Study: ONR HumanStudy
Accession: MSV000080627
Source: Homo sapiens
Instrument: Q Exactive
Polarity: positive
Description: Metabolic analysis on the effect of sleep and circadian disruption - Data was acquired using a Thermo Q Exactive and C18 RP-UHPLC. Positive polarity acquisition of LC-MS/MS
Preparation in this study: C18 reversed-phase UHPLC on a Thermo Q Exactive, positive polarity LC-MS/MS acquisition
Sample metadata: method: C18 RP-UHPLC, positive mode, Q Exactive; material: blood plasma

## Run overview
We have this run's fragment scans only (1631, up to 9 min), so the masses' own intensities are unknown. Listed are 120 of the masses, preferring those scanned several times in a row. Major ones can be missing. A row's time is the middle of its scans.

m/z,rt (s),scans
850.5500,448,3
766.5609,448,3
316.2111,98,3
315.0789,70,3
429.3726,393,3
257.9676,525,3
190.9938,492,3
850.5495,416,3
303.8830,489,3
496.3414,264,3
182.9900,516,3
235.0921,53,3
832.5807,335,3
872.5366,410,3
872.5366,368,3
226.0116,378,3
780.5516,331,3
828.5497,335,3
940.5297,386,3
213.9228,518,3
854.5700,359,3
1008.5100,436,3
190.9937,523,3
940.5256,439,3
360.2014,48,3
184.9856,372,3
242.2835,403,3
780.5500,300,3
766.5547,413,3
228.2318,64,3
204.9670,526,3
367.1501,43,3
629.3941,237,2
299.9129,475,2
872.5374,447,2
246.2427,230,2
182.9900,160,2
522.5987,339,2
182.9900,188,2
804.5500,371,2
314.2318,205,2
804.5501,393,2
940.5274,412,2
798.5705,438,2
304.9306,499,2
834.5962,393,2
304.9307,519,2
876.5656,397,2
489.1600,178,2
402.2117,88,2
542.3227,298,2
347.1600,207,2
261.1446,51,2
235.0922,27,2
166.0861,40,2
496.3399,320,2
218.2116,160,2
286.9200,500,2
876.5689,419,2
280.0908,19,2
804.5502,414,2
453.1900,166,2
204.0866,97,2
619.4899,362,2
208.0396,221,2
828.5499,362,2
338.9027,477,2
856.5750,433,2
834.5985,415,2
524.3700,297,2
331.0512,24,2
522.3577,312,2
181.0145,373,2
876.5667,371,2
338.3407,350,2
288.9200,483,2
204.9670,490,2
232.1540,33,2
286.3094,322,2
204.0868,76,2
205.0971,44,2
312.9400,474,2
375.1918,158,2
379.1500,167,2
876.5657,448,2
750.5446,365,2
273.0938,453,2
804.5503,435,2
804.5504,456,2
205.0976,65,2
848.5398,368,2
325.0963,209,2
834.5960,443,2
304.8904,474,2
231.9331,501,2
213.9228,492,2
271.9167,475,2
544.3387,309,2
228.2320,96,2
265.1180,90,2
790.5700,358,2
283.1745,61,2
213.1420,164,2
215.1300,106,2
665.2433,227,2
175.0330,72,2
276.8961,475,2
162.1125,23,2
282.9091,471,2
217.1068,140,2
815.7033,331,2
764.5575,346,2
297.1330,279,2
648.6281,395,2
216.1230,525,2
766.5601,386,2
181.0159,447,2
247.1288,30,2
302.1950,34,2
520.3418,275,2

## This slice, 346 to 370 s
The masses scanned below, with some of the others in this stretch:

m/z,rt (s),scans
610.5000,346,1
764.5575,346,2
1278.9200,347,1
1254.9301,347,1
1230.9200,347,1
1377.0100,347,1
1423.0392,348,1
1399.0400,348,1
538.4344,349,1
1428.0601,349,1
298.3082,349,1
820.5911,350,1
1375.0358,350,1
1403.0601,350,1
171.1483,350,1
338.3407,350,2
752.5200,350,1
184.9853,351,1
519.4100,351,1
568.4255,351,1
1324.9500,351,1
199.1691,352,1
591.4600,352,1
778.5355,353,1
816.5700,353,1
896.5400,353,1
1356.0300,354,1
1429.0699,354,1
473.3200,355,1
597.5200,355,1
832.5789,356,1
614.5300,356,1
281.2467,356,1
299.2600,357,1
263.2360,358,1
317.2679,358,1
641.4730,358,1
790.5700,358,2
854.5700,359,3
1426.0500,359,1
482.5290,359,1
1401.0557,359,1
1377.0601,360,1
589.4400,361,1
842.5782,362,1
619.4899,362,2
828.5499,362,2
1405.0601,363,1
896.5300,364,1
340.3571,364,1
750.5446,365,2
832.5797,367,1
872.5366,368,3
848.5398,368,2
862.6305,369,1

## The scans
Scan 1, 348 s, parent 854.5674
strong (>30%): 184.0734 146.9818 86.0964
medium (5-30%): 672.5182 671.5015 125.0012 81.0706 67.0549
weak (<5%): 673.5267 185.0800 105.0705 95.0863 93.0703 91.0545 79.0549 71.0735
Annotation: Composition C48H82NNaO8P+; not identified further. Likely class: Glycerophospholipids. Another ion of the same compound would help confirm this.
Fragment ions:
  67.0549 C5H7+
  79.0549 C6H7+
  81.0706 C6H9+
  86.0964 C5H12N+
  95.0863 C7H11+
  146.9818 C2H5NaO4P+
  185.0800 C9H13O4+
  673.5267 C40H75NaO4P+

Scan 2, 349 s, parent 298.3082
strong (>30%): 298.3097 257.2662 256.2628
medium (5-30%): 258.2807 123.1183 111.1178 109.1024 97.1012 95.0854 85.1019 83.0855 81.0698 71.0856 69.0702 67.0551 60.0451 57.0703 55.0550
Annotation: Likely formula C19H39NO ([M+H]+, ion C19H40NO+).
Fragment ions:
  55.0550 C4H7+
  57.0703 C4H9+
  60.0451 C2H6NO+
  67.0551 C5H7+
  69.0702 C5H9+
  71.0856 C5H11+
  81.0698 C6H9+
  83.0855 C6H11+
  85.1019 C6H13+
  95.0854 C7H11+
  97.1012 C7H13+
  111.1178 C8H15+
  256.2628 C16H34NO+ loss of C3H6
  258.2807 C16H36NO+ loss of C3H4
  298.3097 C19H40NO+ (precursor)

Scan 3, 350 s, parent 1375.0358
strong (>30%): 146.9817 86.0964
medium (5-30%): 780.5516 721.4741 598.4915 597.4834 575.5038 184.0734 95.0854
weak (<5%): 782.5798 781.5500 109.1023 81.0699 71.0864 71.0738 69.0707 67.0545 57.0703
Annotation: By mass alone: 95.0854 C7H11+, 86.0964 C5H12N+.

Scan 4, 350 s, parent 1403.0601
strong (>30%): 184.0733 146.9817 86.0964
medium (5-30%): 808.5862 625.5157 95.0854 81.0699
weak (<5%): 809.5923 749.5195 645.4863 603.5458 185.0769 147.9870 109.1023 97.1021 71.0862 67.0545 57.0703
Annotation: By mass alone: 95.0854 C7H11+, 86.0964 C5H12N+, 81.0699 C6H9+.

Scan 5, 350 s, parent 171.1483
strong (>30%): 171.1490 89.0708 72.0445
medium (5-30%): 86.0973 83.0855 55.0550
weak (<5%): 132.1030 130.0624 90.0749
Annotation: Likely formula C9H18N2O ([M+H]+, ion C9H19N2O+).
Fragment ions:
  55.0550 C4H7+
  72.0445 C3H6NO+ loss of C6H13N
  83.0855 C6H11+ loss of C3H8N2O
  86.0973 C5H12N+ loss of C4H7NO
  89.0708 C3H9N2O+ loss of C6H10
  171.1490 C9H19N2O+ (precursor)
Structure candidates for C9H18N2O [M+H]+, most likely first:
  3-Cyclohexyl-1,1-dimethylurea, CN(C)C(=O)NC1CCCCC1 (30%)
  something else (70%)

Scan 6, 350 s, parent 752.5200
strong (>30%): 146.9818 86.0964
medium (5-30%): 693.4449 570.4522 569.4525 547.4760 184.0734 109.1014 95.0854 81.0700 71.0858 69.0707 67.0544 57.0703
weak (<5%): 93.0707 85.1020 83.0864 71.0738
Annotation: Likely formula C40H76NO8P ([M+Na]+, ion C40H76NNaO8P+). Likely class: Glycerophospholipids.
Fragment ions:
  57.0703 C4H9+
  67.0544 C5H7+
  69.0707 C5H9+
  71.0858 C5H11+
  81.0700 C6H9+
  83.0864 C6H11+
  85.1020 C6H13+
  86.0964 C5H12N+
  93.0707 C7H9+
  95.0854 C7H11+
  109.1014 C8H13+
  146.9818 C2H5NaO4P+
  693.4449 C37H67NaO8P+ loss of C3H9N

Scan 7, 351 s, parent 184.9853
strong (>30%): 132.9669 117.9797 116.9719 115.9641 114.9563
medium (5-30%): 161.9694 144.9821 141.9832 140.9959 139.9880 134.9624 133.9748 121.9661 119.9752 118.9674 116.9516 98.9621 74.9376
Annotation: Likely inorganic or metal-containing ion.

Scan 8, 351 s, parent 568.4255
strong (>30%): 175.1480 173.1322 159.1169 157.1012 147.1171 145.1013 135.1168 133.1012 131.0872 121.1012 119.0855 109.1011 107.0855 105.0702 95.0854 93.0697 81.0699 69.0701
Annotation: By mass alone: 173.1322 C13H17+, 159.1169 C12H15+, 157.1012 C12H13+, 147.1171 C11H15+, 145.1013 C11H13+, 135.1168 C10H15+, 133.1012 C10H13+, 121.1012 C9H13+, 119.0855 C9H11+, 109.1011 C8H13+, 107.0855 C8H11+, 105.0702 C8H9+, 95.0854 C7H11+, 93.0697 C7H9+, 81.0699 C6H9+, 69.0701 C5H9+.

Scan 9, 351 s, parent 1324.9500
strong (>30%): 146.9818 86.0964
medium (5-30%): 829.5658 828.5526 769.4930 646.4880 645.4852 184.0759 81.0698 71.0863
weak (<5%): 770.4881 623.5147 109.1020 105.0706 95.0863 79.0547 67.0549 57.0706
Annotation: By mass alone: 86.0964 C5H12N+, 81.0698 C6H9+, 71.0863 C5H11+.

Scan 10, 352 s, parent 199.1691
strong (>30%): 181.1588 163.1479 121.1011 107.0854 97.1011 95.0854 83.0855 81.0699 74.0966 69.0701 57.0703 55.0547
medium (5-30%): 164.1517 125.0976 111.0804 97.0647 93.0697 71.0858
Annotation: [M+H]+ of C12H22O2; a weak lead is 5-Dodecanolide, CCCCCCCC1CCCC(=O)O1 or something close to it.
Fragment ions:
  55.0547 C4H7+
  57.0703 C4H9+
  69.0701 C5H9+
  71.0858 C5H11+
  81.0699 C6H9+
  83.0855 C6H11+
  93.0697 C7H9+
  95.0854 C7H11+
  97.0647 C6H9O+
  97.1011 C7H13+
  107.0854 C8H11+
  111.0804 C7H11O+ loss of C5H12O
  121.1011 C9H13+
  163.1479 C12H19+ loss of 2 H2O
  181.1588 C12H21O+ loss of H2O
Structure candidates, most likely first:
  5-Dodecanolide, CCCCCCCC1CCCC(=O)O1 as [M+H]+ (36%)
  gamma-Dodecalactone, CCCCCCCCC1CCC(=O)O1 as [M+H]+ (13%)
  7-Hexyloxepan-2-one, CCCCCCC1CCCCC(=O)O1 as [M+H]+ (8%)
  hydroxydodecanoate, CC(O)CCCCCCCCCC(=O)O as [M+H-H2O]+ (3%)
  something else (40%)

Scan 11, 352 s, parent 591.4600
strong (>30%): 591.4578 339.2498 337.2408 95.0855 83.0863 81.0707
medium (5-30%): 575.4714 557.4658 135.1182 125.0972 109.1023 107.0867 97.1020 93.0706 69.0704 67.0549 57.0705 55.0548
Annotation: Best ion formula, uncertain: C36H63O6+. This scan alone may not settle the call.
Fragment ions:
  55.0548 C4H7+
  57.0705 C4H9+
  67.0549 C5H7+
  69.0704 C5H9+
  81.0707 C6H9+
  83.0863 C6H11+
  93.0706 C7H9+
  95.0855 C7H11+
  97.1020 C7H13+
  107.0867 C8H11+
  109.1023 C8H13+
  125.0972 C8H13O+
  591.4578 C36H63O6+ (precursor)

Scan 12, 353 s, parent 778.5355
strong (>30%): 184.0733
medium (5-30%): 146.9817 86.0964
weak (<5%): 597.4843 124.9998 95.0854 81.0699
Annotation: Composition C42H78NNaO8P+; not identified further. Likely class: Glycerophospholipids. This scan alone may not settle the call.
Fragment ions:
  86.0964 C5H12N+
  146.9817 C2H5NaO4P+

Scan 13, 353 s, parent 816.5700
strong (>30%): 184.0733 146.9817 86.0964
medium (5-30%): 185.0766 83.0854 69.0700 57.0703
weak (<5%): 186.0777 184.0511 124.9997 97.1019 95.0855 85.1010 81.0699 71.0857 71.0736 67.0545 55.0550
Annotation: Likely the lipid PC 36:3;O2 (C44H82NO10P, [M+H]+).
Fragment ions:
  57.0703 C4H9+
  69.0700 C5H9+
  71.0857 C5H11+
  81.0699 C6H9+
  83.0854 C6H11+
  86.0964 C5H12N+
  124.9997 C2H6O4P+
  184.0733 C5H15NO4P+

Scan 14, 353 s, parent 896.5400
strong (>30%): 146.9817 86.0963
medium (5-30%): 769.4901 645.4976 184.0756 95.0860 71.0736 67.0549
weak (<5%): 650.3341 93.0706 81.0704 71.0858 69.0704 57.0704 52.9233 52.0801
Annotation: By mass alone: 95.0860 C7H11+, 86.0963 C5H12N+, 67.0549 C5H7+.

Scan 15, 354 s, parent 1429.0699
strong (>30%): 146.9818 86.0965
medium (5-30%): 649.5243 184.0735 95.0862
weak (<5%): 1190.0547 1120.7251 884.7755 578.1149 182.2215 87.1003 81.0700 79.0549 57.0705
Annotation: By mass alone: 95.0862 C7H11+, 86.0965 C5H12N+.

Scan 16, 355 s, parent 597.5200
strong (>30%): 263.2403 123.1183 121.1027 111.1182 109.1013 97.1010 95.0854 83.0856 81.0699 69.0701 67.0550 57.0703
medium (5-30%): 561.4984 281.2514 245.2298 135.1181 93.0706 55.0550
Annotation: Mass differences fit 2 H2O to 561.4984. By mass alone: 109.1013 C8H13+, 97.1010 C7H13+, 95.0854 C7H11+, 93.0706 C7H9+, 83.0856 C6H11+, 81.0699 C6H9+, 69.0701 C5H9+, 67.0550 C5H7+, 57.0703 C4H9+, 55.0550 C4H7+.

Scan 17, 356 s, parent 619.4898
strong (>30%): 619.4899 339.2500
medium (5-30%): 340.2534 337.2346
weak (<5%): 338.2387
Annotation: Best ion formula, uncertain: C36H68NaO6+.
Fragment ions:
  337.2346 C18H34NaO4+
  339.2500 C18H36NaO4+
  619.4899 C36H68NaO6+ (precursor)

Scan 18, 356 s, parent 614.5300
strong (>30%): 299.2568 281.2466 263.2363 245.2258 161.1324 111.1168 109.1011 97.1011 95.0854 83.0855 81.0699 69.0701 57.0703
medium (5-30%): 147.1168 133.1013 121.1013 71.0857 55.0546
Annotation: Best ion formula, uncertain: C36H72NO6+.
Fragment ions:
  55.0546 C4H7+
  57.0703 C4H9+
  69.0701 C5H9+
  71.0857 C5H11+
  81.0699 C6H9+
  83.0855 C6H11+
  95.0854 C7H11+
  97.1011 C7H13+
  109.1011 C8H13+
  111.1168 C8H15+
  121.1013 C9H13+
  133.1013 C10H13+
  147.1168 C11H15+
  161.1324 C12H17+
  245.2258 C18H29+
  263.2363 C18H31O+
  281.2466 C18H33O2+
  299.2568 C18H35O3+

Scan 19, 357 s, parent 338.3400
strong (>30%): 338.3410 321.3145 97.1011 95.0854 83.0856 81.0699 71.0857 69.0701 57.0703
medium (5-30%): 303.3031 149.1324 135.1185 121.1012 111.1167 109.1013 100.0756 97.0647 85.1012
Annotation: Likely formula C22H43NO ([M+H]+, ion C22H44NO+).
Fragment ions:
  57.0703 C4H9+
  69.0701 C5H9+
  71.0857 C5H11+
  81.0699 C6H9+
  83.0856 C6H11+
  85.1012 C6H13+
  95.0854 C7H11+
  97.0647 C6H9O+
  97.1011 C7H13+
  100.0756 C5H10NO+
  109.1013 C8H13+
  111.1167 C8H15+
  121.1012 C9H13+
  149.1324 C11H17+
  303.3031 C22H39+ loss of H2O + NH3
  321.3145 C22H41O+ loss of NH3
  338.3410 C22H44NO+ (precursor)

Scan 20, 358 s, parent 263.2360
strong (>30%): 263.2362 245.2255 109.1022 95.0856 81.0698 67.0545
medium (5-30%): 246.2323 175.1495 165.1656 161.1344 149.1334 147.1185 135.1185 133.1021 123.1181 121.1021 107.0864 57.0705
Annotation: Composition C18H31O+; not identified further. Likely class: Fatty Acyls.
Fragment ions:
  57.0705 C4H9+
  67.0545 C5H7+
  81.0698 C6H9+
  95.0856 C7H11+
  107.0864 C8H11+
  109.1022 C8H13+
  121.1021 C9H13+
  133.1021 C10H13+
  149.1334 C11H17+
  245.2255 C18H29+ loss of H2O
  246.2323 C18H30+•
  263.2362 C18H31O+ (precursor)

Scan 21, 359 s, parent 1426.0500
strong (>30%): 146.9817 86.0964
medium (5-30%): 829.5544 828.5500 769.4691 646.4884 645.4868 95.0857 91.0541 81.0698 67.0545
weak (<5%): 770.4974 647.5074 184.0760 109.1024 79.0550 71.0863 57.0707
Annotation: By mass alone: 95.0857 C7H11+, 91.0541 C7H7+, 86.0964 C5H12N+, 81.0698 C6H9+, 67.0545 C5H7+.

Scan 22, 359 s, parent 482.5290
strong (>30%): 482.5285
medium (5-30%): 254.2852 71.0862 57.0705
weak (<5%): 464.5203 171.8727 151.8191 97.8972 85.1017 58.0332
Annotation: Level 4: C32H67NO | [M+H]+.
Fragment ions:
  57.0705 C4H9+
  71.0862 C5H11+
  85.1017 C6H13+
  254.2852 C17H36N+
  464.5203 C32H66N+ loss of H2O
  482.5285 C32H68NO+ (precursor)

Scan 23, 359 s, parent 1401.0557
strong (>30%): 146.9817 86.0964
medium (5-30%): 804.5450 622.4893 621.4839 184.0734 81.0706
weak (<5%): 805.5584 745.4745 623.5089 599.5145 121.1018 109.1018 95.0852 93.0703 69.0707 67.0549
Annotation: By mass alone: 86.0964 C5H12N+, 81.0706 C6H9+.

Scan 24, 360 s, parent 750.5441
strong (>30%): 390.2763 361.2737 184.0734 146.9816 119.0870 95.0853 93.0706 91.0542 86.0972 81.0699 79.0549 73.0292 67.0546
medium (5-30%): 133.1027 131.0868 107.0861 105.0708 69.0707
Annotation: Best ion formula, uncertain: C43H77NO7P+. This scan alone may not settle the call.
Fragment ions:
  67.0546 C5H7+
  69.0707 C5H9+
  73.0292 C3H5O2+
  79.0549 C6H7+
  81.0699 C6H9+
  86.0972 C5H12N+
  91.0542 C7H7+
  93.0706 C7H9+
  95.0853 C7H11+
  105.0708 C8H9+
  107.0861 C8H11+
  184.0734 C5H15NO4P+
  361.2737 C23H37O3+

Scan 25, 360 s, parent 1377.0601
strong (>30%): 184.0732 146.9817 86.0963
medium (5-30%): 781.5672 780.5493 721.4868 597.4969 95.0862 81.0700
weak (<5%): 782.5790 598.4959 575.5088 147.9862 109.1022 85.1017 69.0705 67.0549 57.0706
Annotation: By mass alone: 95.0862 C7H11+, 86.0963 C5H12N+, 81.0700 C6H9+.

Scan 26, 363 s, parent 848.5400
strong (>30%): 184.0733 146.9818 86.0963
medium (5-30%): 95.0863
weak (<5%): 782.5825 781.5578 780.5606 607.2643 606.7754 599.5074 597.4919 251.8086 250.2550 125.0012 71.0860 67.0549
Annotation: Best ion formula, uncertain: C45H80NNaO10P+. Another ion of the same compound would help confirm this.
Fragment ions:
  86.0963 C5H12N+
  95.0863 C7H11+
  146.9818 C2H5NaO4P+

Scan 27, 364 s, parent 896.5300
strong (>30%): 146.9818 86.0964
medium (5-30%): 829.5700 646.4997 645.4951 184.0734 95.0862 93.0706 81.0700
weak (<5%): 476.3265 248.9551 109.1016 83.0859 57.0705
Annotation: By mass alone: 95.0862 C7H11+, 93.0706 C7H9+, 86.0964 C5H12N+, 81.0700 C6H9+.

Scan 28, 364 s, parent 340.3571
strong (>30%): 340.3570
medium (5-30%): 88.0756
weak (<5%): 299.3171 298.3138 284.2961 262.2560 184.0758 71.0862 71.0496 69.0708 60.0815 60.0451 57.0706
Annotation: [M+H]+ of C22H45NO; a weak lead is N-octadecylbutanamide, CCCCCCCCCCCCCCCCCCNC(=O)CCC or something close to it.
Fragment ions:
  57.0706 C4H9+
  60.0451 C2H6NO+
  60.0815 C3H10N+
  69.0708 C5H9+
  71.0496 C4H7O+
  71.0862 C5H11+
  88.0756 C4H10NO+
  284.2961 C18H38NO+ loss of C4H8
  340.3570 C22H46NO+ (precursor)
Structure candidates for C22H45NO [M+H]+, most likely first:
  N-octadecylbutanamide, CCCCCCCCCCCCCCCCCCNC(=O)CCC (38%)
  Docosanamide, CCCCCCCCCCCCCCCCCCCCCC(N)=O (18%)
  2-methyl-N-octadecylpropanamide, CCCCCCCCCCCCCCCCCCNC(=O)C(C)C (3%)
  something else (41%)

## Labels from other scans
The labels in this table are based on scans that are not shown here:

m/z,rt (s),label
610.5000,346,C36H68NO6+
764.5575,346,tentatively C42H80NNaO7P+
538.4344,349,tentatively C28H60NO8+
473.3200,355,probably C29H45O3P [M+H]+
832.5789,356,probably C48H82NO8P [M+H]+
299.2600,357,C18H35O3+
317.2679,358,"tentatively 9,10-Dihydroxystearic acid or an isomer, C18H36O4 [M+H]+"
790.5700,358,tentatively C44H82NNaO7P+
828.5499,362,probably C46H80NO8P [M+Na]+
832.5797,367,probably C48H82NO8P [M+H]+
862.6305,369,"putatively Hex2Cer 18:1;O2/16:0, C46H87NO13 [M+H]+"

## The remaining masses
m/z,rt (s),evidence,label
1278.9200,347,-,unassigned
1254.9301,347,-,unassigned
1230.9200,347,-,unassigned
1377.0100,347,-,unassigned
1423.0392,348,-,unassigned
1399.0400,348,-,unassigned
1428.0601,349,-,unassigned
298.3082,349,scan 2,probably C19H39NO [M+H]+
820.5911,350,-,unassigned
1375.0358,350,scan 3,unassigned
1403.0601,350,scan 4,unassigned
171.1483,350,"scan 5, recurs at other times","probably C9H18N2O [M+H]+ (perhaps background, or a peak's tail)"
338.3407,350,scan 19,probably C22H43NO [M+H]+
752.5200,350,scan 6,probably C40H76NO8P [M+Na]+
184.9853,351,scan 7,probably an inorganic or metal-containing ion
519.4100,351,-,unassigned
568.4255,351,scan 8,unassigned
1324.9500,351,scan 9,unassigned
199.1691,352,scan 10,"tentatively 5-Dodecanolide or an isomer, C12H22O2 [M+H]+"
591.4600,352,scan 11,tentatively C36H63O6+
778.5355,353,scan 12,probably C42H78NNaO8P+
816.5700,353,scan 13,"likely PC 36:3;O2, C44H82NO10P [M+H]+"
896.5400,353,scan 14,unassigned
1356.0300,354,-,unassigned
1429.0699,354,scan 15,unassigned
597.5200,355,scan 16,unassigned
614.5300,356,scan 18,tentatively C36H72NO6+
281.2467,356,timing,"probably [M+H-2H2O]+ of the molecule that gives 317.2679 (tentatively 9,10-Dihydroxystearic acid or an isomer)"
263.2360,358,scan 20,C18H31O+
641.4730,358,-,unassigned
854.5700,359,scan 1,probably C48H82NNaO8P+
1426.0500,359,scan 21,unassigned
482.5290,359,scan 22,probably C32H67NO [M+H]+
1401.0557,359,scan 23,unassigned
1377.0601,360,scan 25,unassigned
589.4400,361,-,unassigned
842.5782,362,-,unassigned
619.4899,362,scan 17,tentatively C36H68NaO6+
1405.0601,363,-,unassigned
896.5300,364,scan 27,unassigned
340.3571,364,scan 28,"tentatively N-octadecylbutanamide or an isomer, C22H45NO [M+H]+"
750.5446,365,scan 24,tentatively C43H77NO7P+
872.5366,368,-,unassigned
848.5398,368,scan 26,tentatively C45H80NNaO10P+

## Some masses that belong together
- At 358 s, 2 masses probably come from one molecule, tentatively 9,10-Dihydroxystearic acid or an isomer (C18H36O4): 317.2679 [M+H]+ and 281.2467 [M+H-2H2O]+.